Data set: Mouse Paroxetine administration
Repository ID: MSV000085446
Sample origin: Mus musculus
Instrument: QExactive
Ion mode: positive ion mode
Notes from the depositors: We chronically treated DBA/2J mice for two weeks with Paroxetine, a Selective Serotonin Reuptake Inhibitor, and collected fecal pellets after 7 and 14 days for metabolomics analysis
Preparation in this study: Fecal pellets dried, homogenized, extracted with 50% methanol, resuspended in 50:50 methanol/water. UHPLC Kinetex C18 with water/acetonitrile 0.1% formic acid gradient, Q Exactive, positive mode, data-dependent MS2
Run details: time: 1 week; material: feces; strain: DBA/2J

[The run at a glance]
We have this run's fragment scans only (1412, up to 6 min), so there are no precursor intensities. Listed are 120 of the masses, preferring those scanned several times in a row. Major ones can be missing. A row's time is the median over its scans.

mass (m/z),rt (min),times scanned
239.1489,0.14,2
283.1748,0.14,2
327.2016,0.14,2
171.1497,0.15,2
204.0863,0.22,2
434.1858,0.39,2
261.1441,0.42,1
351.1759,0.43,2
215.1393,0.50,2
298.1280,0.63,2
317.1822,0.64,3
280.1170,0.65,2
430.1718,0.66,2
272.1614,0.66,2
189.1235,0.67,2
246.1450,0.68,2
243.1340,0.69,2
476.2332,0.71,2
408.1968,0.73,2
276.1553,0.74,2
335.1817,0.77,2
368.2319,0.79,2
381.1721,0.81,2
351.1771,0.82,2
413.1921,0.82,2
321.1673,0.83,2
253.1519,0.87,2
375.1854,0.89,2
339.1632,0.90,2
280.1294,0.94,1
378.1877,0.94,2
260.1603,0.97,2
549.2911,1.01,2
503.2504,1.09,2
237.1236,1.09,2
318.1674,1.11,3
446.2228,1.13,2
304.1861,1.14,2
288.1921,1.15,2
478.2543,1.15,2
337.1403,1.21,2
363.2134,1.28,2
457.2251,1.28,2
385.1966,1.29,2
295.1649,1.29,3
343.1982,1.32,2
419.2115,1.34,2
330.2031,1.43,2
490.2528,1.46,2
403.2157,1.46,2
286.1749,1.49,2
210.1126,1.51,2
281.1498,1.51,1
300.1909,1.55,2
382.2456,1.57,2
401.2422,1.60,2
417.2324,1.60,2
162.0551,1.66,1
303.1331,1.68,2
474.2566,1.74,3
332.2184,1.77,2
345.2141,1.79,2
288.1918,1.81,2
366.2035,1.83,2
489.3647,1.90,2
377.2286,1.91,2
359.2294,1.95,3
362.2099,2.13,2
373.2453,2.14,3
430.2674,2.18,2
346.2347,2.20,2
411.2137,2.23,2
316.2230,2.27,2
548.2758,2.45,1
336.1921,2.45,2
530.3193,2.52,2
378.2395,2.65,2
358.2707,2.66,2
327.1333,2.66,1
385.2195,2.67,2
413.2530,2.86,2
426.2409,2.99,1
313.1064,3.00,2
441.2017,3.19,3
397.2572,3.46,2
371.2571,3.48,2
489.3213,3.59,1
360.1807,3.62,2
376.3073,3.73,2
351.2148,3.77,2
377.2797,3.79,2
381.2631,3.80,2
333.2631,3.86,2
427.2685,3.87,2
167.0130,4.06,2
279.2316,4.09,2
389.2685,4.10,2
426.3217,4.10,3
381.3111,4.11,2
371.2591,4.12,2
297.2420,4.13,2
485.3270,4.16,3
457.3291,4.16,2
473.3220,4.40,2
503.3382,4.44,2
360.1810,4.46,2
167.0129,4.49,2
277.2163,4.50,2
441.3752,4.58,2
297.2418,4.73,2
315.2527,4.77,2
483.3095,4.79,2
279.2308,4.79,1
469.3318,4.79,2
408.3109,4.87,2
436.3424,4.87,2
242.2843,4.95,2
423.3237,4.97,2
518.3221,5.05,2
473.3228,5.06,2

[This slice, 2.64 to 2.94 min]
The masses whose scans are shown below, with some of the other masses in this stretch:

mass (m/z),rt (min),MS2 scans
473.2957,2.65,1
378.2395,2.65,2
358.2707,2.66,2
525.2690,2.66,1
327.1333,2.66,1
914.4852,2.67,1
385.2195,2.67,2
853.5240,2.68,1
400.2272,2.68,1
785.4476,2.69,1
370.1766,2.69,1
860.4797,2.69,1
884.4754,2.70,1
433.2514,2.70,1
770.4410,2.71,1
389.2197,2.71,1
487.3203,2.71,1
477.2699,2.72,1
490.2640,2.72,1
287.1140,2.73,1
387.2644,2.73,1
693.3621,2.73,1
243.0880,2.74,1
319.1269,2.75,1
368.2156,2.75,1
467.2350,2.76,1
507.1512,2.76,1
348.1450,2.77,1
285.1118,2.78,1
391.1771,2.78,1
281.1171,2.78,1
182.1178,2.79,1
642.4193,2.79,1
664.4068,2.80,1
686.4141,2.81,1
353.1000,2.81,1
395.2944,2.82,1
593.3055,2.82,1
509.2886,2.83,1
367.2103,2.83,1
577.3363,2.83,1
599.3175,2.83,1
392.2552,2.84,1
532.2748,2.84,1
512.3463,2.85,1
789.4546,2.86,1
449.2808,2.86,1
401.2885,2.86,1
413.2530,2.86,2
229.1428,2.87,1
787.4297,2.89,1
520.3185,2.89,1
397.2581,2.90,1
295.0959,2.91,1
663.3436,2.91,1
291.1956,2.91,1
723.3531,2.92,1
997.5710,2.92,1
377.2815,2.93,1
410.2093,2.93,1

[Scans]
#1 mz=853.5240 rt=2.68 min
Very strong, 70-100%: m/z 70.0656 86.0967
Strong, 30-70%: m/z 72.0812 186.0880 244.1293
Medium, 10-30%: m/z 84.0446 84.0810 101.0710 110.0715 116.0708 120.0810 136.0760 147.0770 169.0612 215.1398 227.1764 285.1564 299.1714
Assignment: Small ions: 116.0708 C5H10NO2+, 101.0710 C4H9N2O+, 86.0967 C5H12N+, 84.0810 C5H10N+, 84.0446 C4H6NO+, 72.0812 C4H10N+, 70.0656 C4H8N+. Commonly read as 86.0967 (leucine or isoleucine immonium), 84.0810 (lysine or pipecolate immonium), 84.0446 (glutamate or glutamine fragment), though other structures fit. No formula scored well. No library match.

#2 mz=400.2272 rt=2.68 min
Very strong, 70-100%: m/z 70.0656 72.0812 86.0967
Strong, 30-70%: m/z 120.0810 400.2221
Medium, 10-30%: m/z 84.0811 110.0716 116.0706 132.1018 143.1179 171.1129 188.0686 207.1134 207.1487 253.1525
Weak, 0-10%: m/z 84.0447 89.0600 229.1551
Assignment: Small ions: 116.0706 C5H10NO2+, 89.0600 C4H9O2+, 86.0967 C5H12N+, 84.0811 C5H10N+, 84.0447 C4H6NO+, 72.0812 C4H10N+, 70.0656 C4H8N+. Commonly read as 86.0967 (leucine or isoleucine immonium), 84.0811 (lysine or pipecolate immonium), 70.0656 (proline immonium), though other structures fit. No formula scored well. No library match.

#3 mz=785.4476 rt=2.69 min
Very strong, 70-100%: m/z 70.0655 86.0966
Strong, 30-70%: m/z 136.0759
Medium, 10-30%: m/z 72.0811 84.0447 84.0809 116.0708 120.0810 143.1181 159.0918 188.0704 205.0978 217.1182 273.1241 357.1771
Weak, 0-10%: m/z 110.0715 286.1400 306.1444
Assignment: Small ions: 159.0918 C10H11N2+, 116.0708 C5H10NO2+, 86.0966 C5H12N+, 84.0809 C5H10N+, 84.0447 C4H6NO+, 72.0811 C4H10N+, 70.0655 C4H8N+. Commonly read as 86.0966 (leucine or isoleucine immonium), 70.0655 (proline immonium), though other structures fit. No formula scored well. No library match.

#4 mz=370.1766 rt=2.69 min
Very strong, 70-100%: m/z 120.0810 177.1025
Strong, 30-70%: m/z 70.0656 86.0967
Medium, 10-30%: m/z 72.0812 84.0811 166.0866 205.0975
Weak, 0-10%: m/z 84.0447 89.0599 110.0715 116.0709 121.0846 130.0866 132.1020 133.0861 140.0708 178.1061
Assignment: [M+H]+ of C20H23N3O4; a weak lead is Gly-Phe-Phe, NCC(=O)NC(Cc1ccccc1)C(=O)NC(Cc1ccccc1)C(=O)O or something close to it. Confidence 0.65. Likely class: Carboxylic acids and derivatives.
Assigned peaks:
  m/z 70.0656 C4H8N+
  m/z 72.0812 C4H10N+
  m/z 84.0811 C5H10N+
  m/z 86.0967 C5H12N+
  m/z 110.0715 C5H8N3+
  m/z 116.0709 C5H10NO2+
  m/z 132.1020 C6H14NO2+
  m/z 166.0866 C9H12NO2+
  m/z 177.1025 C10H13N2O+ (loss of C10H11NO3)
  m/z 205.0975 C11H13N2O2+ (loss of C9H11NO2)

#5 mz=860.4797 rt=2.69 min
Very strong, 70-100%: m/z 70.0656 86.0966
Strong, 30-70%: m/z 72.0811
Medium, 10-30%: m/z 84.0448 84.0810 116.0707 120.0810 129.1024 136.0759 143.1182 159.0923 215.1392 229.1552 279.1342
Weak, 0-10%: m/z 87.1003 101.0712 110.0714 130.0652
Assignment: Small ions: 130.0652 C9H8N+, 116.0707 C5H10NO2+, 101.0712 C4H9N2O+, 86.0966 C5H12N+, 84.0810 C5H10N+, 84.0448 C4H6NO+, 72.0811 C4H10N+, 70.0656 C4H8N+. Commonly read as 86.0966 (leucine or isoleucine immonium), 70.0656 (proline immonium), though other structures fit. No formula scored well. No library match.

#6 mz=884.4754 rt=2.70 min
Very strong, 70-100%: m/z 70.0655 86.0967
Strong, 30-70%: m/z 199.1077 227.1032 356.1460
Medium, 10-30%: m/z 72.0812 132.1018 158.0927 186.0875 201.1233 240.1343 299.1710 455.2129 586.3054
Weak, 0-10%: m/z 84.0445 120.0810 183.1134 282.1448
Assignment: Likely formula C39H65N9O14 ([M+H]+, ion C39H66N9O14+). Confidence 0.78. Likely class: Carboxylic acids and derivatives.
Assigned peaks:
  m/z 70.0655 C4H8N+
  m/z 72.0812 C4H10N+
  m/z 84.0445 C4H6NO+
  m/z 86.0967 C5H12N+
  m/z 132.1018 C6H14NO2+
  m/z 158.0927 C6H12N3O2+
  m/z 183.1134 C9H15N2O2+
  m/z 186.0875 C7H12N3O3+
  m/z 199.1077 C9H15N2O3+
  m/z 201.1233 C9H17N2O3+
  m/z 240.1343 C11H18N3O3+

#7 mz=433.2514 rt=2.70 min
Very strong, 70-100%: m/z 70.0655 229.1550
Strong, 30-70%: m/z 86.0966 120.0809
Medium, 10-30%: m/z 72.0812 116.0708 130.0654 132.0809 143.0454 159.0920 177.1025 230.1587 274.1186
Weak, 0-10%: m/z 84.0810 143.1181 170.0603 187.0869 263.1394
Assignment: Small ions: 132.0809 C9H10N+, 130.0654 C9H8N+, 116.0708 C5H10NO2+, 86.0966 C5H12N+, 84.0810 C5H10N+, 72.0812 C4H10N+, 70.0655 C4H8N+. Commonly read as 86.0966 (leucine or isoleucine immonium), 70.0655 (proline immonium), though other structures fit. Tentative formulas, best first: C24H37N2O3S+, score 0.17. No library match.

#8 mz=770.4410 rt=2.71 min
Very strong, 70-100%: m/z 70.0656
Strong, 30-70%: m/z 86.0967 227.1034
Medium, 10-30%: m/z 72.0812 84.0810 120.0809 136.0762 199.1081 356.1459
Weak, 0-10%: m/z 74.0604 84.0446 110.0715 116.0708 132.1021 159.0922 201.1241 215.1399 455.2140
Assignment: Small ions: 136.0762 C8H10NO+, 116.0708 C5H10NO2+, 86.0967 C5H12N+, 84.0810 C5H10N+, 84.0446 C4H6NO+, 74.0604 C3H8NO+, 72.0812 C4H10N+, 70.0656 C4H8N+. Commonly read as 86.0967 (leucine or isoleucine immonium), 70.0656 (proline immonium), though other structures fit. No formula scored well. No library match.

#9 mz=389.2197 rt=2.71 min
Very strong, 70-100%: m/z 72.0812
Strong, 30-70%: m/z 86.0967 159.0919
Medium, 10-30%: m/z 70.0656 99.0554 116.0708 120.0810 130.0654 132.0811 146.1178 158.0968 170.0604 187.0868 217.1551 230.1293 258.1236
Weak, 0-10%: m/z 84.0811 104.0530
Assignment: [M+H]+ of C20H28N4O4; a weak lead is CCC(C)C(NC(=O)C(C)NC(=O)C(N)Cc1c[nH]c2ccccc12)C(=O)O or something close to it. Confidence 0.52.
Possible structures for C20H28N4O4 [M+H]+ (probability):
  0.40 CCC(C)C(NC(=O)C(C)NC(=O)C(N)Cc1c[nH]c2ccccc12)C(=O)O
  0.06 CC(C)CC(NC(=O)C(C)NC(=O)C(N)Cc1c[nH]c2ccccc12)C(=O)O
  0.54 other
Assigned peaks:
  m/z 70.0656 C4H8N+
  m/z 72.0812 C4H10N+
  m/z 84.0811 C5H10N+
  m/z 86.0967 C5H12N+
  m/z 99.0554 C4H7N2O+
  m/z 116.0708 C5H10NO2+
  m/z 130.0654 C9H8N+
  m/z 132.0811 C9H10N+
  m/z 146.1178 C7H16NO2+
  m/z 158.0968 C11H12N+
  m/z 159.0919 C10H11N2+
  m/z 170.0604 C11H8NO+
  m/z 187.0868 C11H11N2O+
  m/z 217.1551 C10H21N2O3+ (loss of C10H8N2O)
  m/z 230.1293 C13H16N3O+ (loss of C7H13NO3)
  m/z 258.1236 C14H16N3O2+ (loss of C6H13NO2)

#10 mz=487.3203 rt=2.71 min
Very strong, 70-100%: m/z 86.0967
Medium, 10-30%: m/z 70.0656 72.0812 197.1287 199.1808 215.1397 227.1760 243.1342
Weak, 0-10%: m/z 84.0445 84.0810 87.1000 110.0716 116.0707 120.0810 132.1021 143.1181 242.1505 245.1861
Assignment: Small ions: 116.0707 C5H10NO2+, 86.0967 C5H12N+, 84.0810 C5H10N+, 84.0445 C4H6NO+, 72.0812 C4H10N+, 70.0656 C4H8N+. Commonly read as 86.0967 (leucine or isoleucine immonium), 70.0656 (proline immonium), though other structures fit. Tentative formulas, best first: C25H47N2O5S+, score 0.31. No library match.

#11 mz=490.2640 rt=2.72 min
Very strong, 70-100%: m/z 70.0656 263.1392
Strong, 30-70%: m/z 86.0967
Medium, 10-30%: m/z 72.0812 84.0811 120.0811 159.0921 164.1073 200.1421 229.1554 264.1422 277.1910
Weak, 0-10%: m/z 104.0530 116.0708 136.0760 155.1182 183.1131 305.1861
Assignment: Small ions: 116.0708 C5H10NO2+, 86.0967 C5H12N+, 84.0811 C5H10N+, 72.0812 C4H10N+, 70.0656 C4H8N+. Commonly read as 86.0967 (leucine or isoleucine immonium), 70.0656 (proline immonium), though other structures fit. No formula scored well. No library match.

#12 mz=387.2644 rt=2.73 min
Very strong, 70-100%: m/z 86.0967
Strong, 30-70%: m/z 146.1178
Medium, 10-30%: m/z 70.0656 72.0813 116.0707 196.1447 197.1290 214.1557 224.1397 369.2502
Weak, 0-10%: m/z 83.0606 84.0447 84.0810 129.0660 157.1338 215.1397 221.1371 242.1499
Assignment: Tentative formulas, best first: C23H35N2O3+, score 0.89. The first would be C23H34N2O3 as [M+H]+. If C23H35N2O3+: assigned product ions: 215.1397 C10H19N2O3+, 197.1290 C10H17N2O2+, 157.1338 C8H17N2O+, 146.1178 C7H16NO2+, 129.0660 C5H9N2O2+, 116.0707 C5H10NO2+, 86.0967 C5H12N+, 84.0810 C5H10N+, 84.0447 C4H6NO+, 83.0606 C4H7N2+, 72.0813 C4H10N+, 70.0656 C4H8N+. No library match.

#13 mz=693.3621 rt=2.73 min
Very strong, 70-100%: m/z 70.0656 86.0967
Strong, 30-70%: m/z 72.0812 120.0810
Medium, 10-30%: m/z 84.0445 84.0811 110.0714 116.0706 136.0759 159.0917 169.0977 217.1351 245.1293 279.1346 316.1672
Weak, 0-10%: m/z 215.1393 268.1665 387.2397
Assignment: Likely formula C36H48N6O8 ([M+H]+, ion C36H49N6O8+). A better scan would help confirm this. Confidence 0.86.
Possible structures for C36H48N6O8 [M+H]+ (probability):
  0.16 CC(NC(=O)C1CCCN1C(=O)C(N)Cc1ccccc1)C(=O)NC(C(=O)N1CCCC1C(=O)NC(Cc1ccc(O)cc1)C(=O)O)C(C)C (in silico)
  0.84 other
Assigned peaks:
  m/z 70.0656 C4H8N+
  m/z 72.0812 C4H10N+
  m/z 84.0445 C4H6NO+
  m/z 84.0811 C5H10N+
  m/z 86.0967 C5H12N+
  m/z 110.0714 C5H8N3+
  m/z 116.0706 C5H10NO2+
  m/z 136.0759 C8H10NO+
  m/z 159.0917 C10H11N2+
  m/z 169.0977 C8H13N2O2+
  m/z 215.1393 C10H19N2O3+
  m/z 217.1351 C13H17N2O+
  m/z 245.1293 C14H17N2O2+
  m/z 268.1665 C13H22N3O3+

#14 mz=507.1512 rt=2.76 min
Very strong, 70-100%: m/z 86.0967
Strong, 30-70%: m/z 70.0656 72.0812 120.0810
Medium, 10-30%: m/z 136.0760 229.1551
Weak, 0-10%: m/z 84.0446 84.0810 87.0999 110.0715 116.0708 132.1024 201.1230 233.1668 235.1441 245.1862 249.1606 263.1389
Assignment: Composition C24H20N8NaO4+; not identified further. Confidence 0.97. Likely class: Pteridines and derivatives. Another ion of the same compound would help confirm this.
Assigned peaks:
  m/z 70.0656 C4H8N+
  m/z 72.0812 C4H10N+
  m/z 84.0446 C4H6NO+
  m/z 84.0810 C5H10N+
  m/z 110.0715 C5H8N3+
  m/z 116.0708 C5H10NO2+
  m/z 136.0760 C8H10NO+

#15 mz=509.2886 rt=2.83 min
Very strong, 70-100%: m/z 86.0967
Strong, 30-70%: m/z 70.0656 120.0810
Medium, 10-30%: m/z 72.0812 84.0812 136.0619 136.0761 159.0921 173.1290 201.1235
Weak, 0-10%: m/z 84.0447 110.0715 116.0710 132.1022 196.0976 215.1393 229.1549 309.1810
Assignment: Small ions: 116.0710 C5H10NO2+, 86.0967 C5H12N+, 84.0812 C5H10N+, 84.0447 C4H6NO+, 72.0812 C4H10N+, 70.0656 C4H8N+. Commonly read as 70.0656 (proline immonium), though other structures fit. No formula scored well. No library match.

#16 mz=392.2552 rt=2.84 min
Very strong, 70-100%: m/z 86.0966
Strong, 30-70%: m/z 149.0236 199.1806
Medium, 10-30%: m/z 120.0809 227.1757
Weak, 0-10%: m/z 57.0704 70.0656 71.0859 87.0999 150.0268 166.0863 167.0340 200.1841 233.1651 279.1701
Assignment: [M+H]+ of C21H33N3O4; a weak lead is Leu-Leu-Phe, CC(C)CC(N)C(=O)NC(CC(C)C)C(=O)NC(Cc1ccccc1)C(=O)O or something close to it. Confidence 0.52. Likely class: Polypeptides.
Possible structures for C21H33N3O4 [M+H]+ (probability):
  0.23 Leu-Leu-Phe, CC(C)CC(N)C(=O)NC(CC(C)C)C(=O)NC(Cc1ccccc1)C(=O)O
  0.10 Leu-Ile-Phe, CCC(C)C(NC(=O)C(N)CC(C)C)C(=O)NC(Cc1ccccc1)C(=O)O
  0.06 Ile-Leu-Phe, CCC(C)C(N)C(=O)NC(CC(C)C)C(=O)NC(Cc1ccccc1)C(=O)O
  0.06 Ile-Ile-Phe, CCC(C)C(N)C(=O)NC(C(=O)NC(Cc1ccccc1)C(=O)O)C(C)CC
  0.55 other
Assigned peaks:
  m/z 57.0704 C4H9+
  m/z 70.0656 C4H8N+
  m/z 71.0859 C5H11+
  m/z 86.0966 C5H12N+
  m/z 149.0236 C8H5O3+
  m/z 166.0863 C9H12NO2+
  m/z 167.0340 C8H7O4+
  m/z 199.1806 C11H23N2O+ (loss of C10H11NO3)
  m/z 227.1757 C12H23N2O2+ (loss of C9H11NO2)
  m/z 233.1651 C14H21N2O+ (loss of C7H13NO3)
  m/z 279.1701 C15H23N2O3+ (loss of C6H11NO)

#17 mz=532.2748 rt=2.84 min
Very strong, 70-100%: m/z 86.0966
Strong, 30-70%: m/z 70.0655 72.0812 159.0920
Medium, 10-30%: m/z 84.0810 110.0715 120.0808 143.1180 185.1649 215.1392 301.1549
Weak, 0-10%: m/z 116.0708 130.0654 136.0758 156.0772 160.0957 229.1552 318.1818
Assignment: Likely formula C26H37N5O7 ([M+H]+, ion C26H38N5O7+). Confidence 0.84. Likely class: Polypeptides.
Possible structures for C26H37N5O7 [M+H]+ (probability):
  0.08 CCC(C)C(NC(=O)C(Cc1c[nH]c2ccccc12)NC(=O)C(CC(=O)O)NC(=O)C(N)C(C)C)C(=O)O (in silico)
  0.04 CC(C)CC(NC(=O)C(Cc1c[nH]c2ccccc12)NC(=O)C(CC(=O)O)NC(=O)C(N)C(C)C)C(=O)O (in silico)
  0.88 other
Assigned peaks:
  m/z 70.0655 C4H8N+
  m/z 72.0812 C4H10N+
  m/z 84.0810 C5H10N+
  m/z 86.0966 C5H12N+
  m/z 110.0715 C5H8N3+
  m/z 116.0708 C5H10NO2+
  m/z 130.0654 C9H8N+
  m/z 136.0758 C8H10NO+
  m/z 143.1180 C7H15N2O+
  m/z 156.0772 C6H10N3O2+
  m/z 159.0920 C10H11N2+
  m/z 185.1649 C10H21N2O+
  m/z 215.1392 C10H19N2O3+
  m/z 229.1552 C11H21N2O3+
  m/z 301.1549 C17H21N2O3+
  m/z 318.1818 C17H24N3O3+

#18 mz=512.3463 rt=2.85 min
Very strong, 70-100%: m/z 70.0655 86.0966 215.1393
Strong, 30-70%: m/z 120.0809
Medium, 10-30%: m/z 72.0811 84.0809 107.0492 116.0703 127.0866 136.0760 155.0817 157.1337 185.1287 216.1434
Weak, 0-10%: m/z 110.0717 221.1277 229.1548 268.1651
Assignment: Ion formula probably C25H46N5O6+. Confidence 0.59.
Assigned peaks:
  m/z 70.0655 C4H8N+
  m/z 72.0811 C4H10N+
  m/z 84.0809 C5H10N+
  m/z 86.0966 C5H12N+
  m/z 107.0492 C7H7O+
  m/z 110.0717 C5H8N3+
  m/z 116.0703 C5H10NO2+
  m/z 127.0866 C6H11N2O+
  m/z 136.0760 C8H10NO+
  m/z 155.0817 C7H11N2O2+
  m/z 157.1337 C8H17N2O+
  m/z 185.1287 C9H17N2O2+
  m/z 215.1393 C10H19N2O3+
  m/z 221.1277 C12H17N2O2+
  m/z 229.1548 C11H21N2O3+
  m/z 268.1651 C13H22N3O3+

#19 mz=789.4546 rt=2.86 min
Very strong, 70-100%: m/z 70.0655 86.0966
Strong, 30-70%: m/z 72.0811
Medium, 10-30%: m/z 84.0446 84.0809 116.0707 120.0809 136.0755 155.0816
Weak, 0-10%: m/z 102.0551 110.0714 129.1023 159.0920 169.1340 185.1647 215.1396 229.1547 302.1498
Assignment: Small ions: 159.0920 C10H11N2+, 116.0707 C5H10NO2+, 86.0966 C5H12N+, 84.0809 C5H10N+, 84.0446 C4H6NO+, 72.0811 C4H10N+, 70.0655 C4H8N+. Commonly read as 86.0966 (leucine or isoleucine immonium), 70.0655 (proline immonium), though other structures fit. No formula scored well. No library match.

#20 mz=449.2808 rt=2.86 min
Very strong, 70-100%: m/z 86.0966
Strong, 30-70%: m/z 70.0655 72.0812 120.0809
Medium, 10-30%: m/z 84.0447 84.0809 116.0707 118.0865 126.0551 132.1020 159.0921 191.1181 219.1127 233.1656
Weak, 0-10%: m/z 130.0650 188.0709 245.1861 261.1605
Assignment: Small ions: 130.0650 C9H8N+, 118.0865 C5H12NO2+, 116.0707 C5H10NO2+, 86.0966 C5H12N+, 84.0809 C5H10N+, 84.0447 C4H6NO+, 72.0812 C4H10N+, 70.0655 C4H8N+. Commonly read as 86.0966 (leucine or isoleucine immonium), 84.0809 (lysine or pipecolate immonium), 70.0655 (proline immonium), though other structures fit. Tentative formulas, best first: C28H37N2O3+, score 0.16. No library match.

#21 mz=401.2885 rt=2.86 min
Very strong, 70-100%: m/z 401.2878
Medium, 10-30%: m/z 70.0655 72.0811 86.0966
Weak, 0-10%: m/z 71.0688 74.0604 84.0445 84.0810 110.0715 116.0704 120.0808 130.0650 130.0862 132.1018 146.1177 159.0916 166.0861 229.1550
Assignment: [M+H]+ of C18H36N6O4; a weak lead is isoleucylleucylarginine, CCC(C)C(N)C(=O)NC(CC(C)C)C(=O)NC(CCCN=C(N)N)C(=O)O or something close to it. A better scan would help confirm this. Confidence 0.53.
Assigned peaks:
  m/z 70.0655 C4H8N+
  m/z 72.0811 C4H10N+
  m/z 84.0445 C4H6NO+
  m/z 84.0810 C5H10N+
  m/z 86.0966 C5H12N+
  m/z 110.0715 C5H8N3+
  m/z 116.0704 C5H10NO2+
  m/z 130.0650 C9H8N+
  m/z 132.1018 C6H14NO2+
  m/z 146.1177 C7H16NO2+
  m/z 229.1550 C11H21N2O3+ (loss of C7H16N4O)
  m/z 401.2878 C18H37N6O4+ precursor

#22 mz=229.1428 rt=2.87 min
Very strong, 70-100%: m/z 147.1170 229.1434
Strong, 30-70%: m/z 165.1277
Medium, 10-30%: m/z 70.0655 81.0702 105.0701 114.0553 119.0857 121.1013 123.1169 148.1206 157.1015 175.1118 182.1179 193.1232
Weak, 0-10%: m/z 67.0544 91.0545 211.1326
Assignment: Precursor loses 3 H2O to 175.1118, CH2O2 + H2O to 165.1277. Small ions: 123.1169 C9H15+, 121.1013 C9H13+, 81.0702 C6H9+, 70.0655 C4H8N+, 67.0544 C5H7+. Commonly read as 70.0655 (proline immonium), though other structures fit. No formula scored well. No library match.

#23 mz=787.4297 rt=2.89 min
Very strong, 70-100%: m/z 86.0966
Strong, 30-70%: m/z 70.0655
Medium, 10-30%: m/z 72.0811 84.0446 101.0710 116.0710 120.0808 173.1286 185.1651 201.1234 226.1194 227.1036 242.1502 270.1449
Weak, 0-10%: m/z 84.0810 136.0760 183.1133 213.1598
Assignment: Small ions: 116.0710 C5H10NO2+, 101.0710 C4H9N2O+, 86.0966 C5H12N+, 84.0810 C5H10N+, 84.0446 C4H6NO+, 72.0811 C4H10N+, 70.0655 C4H8N+. Commonly read as 86.0966 (leucine or isoleucine immonium), 70.0655 (proline immonium), though other structures fit. No formula scored well. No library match.

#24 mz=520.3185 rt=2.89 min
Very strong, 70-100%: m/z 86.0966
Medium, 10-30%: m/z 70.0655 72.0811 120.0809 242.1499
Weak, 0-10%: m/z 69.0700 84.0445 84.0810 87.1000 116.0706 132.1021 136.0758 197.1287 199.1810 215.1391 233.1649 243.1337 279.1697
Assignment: Small ions: 116.0706 C5H10NO2+, 86.0966 C5H12N+, 84.0810 C5H10N+, 72.0811 C4H10N+, 70.0655 C4H8N+. Commonly read as 86.0966 (leucine or isoleucine immonium), 70.0655 (proline immonium), though other structures fit. No formula scored well. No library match.

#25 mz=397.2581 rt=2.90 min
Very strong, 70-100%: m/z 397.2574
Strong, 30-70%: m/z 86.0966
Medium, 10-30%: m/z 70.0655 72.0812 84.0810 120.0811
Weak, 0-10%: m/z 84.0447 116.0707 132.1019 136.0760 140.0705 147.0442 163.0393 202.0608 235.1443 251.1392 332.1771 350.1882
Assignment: Small ions: 116.0707 C5H10NO2+, 86.0966 C5H12N+, 84.0810 C5H10N+, 84.0447 C4H6NO+, 72.0812 C4H10N+, 70.0655 C4H8N+. Commonly read as 86.0966 (leucine or isoleucine immonium), 84.0810 (lysine or pipecolate immonium), 70.0655 (proline immonium), though other structures fit. No formula scored well. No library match.

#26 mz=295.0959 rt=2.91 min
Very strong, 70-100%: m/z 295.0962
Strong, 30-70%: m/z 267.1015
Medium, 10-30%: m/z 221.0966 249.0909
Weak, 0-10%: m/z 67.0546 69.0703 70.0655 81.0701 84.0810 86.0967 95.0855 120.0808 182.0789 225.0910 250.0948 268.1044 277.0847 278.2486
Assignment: Precursor loses H2O to 277.0847, CO to 267.1015, CH2O2 to 249.0909, C2H2O3 to 221.0966. Tentative formulas, best first: C10H19N2O6S+, score 0.54; C13H16ClN4O2+, score 0.17. The first would be C10H18N2O6S as [M+H]+. If C10H19N2O6S+: assigned ions: 277.0847 C10H17N2O5S+, 267.1015 C9H19N2O5S+, 249.0909 C9H17N2O4S+, 225.0910 C7H17N2O4S+, 221.0966 C8H17N2O3S+, 95.0855 C7H11+, 86.0967 C5H12N+, 84.0810 C5H10N+, 81.0701 C6H9+, 70.0655 C4H8N+, 69.0703 C5H9+, 67.0546 C5H7+. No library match.

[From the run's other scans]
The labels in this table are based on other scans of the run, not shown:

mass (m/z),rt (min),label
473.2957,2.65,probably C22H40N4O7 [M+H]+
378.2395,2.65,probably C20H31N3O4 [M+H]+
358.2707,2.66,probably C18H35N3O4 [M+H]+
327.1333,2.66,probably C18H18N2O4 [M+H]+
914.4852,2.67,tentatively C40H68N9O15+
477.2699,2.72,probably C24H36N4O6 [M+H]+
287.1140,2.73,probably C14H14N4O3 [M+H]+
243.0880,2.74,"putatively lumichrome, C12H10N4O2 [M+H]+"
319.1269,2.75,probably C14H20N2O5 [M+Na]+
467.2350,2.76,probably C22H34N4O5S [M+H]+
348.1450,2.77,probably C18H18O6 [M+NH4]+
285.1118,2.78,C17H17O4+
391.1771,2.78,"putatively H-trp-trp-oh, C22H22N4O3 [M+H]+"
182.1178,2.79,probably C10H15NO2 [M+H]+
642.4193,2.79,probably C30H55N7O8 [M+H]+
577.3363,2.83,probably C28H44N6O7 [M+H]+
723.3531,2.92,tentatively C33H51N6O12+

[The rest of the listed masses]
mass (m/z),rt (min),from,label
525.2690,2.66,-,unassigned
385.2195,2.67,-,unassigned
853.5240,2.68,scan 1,unassigned
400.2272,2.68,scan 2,unassigned
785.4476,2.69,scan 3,unassigned
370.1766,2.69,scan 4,"tentatively Gly-Phe-Phe or an isomer, C20H23N3O4 [M+H]+"
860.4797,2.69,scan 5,unassigned
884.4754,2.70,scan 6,probably C39H65N9O14 [M+H]+
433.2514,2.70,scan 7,unassigned
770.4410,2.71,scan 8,unassigned
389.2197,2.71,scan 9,"tentatively CCC(C)C(NC(=O)C(C)NC(=O)C(N)Cc1c[nH]c2ccccc12)C(=O)O or an isomer, C20H28N4O4 [M+H]+"
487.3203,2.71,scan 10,unassigned
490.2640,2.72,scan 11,unassigned
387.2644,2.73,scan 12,unassigned
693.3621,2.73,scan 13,probably C36H48N6O8 [M+H]+
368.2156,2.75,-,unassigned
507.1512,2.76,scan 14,probably C24H20N8NaO4+
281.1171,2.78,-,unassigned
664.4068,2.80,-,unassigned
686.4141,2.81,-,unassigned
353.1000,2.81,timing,probably [M+Na]+ of the molecule that gives 348.1450 (C18H18O6)
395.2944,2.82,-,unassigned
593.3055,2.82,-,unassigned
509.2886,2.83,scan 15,unassigned
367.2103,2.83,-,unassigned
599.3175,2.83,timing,probably [M+Na]+ of the molecule that gives 577.3363 (C28H44N6O7)
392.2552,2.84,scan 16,"tentatively Leu-Leu-Phe or an isomer, C21H33N3O4 [M+H]+"
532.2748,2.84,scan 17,probably C26H37N5O7 [M+H]+
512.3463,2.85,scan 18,tentatively C25H46N5O6+
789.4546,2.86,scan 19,unassigned
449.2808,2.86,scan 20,unassigned
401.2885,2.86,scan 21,"tentatively isoleucylleucylarginine or an isomer, C18H36N6O4 [M+H]+"
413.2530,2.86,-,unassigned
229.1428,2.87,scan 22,unassigned
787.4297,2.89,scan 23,unassigned
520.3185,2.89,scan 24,unassigned
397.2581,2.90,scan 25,unassigned
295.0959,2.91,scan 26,unassigned
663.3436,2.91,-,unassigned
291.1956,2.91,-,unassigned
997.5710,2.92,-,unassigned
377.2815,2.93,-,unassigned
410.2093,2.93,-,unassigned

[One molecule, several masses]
- At 2.77 min, 2 masses probably come from one molecule, C18H18O6: 348.1450 [M+NH4]+ and 353.1000 [M+Na]+.
- At 2.83 min, 2 masses probably come from one molecule, C28H44N6O7: 577.3363 [M+H]+ and 599.3175 [M+Na]+.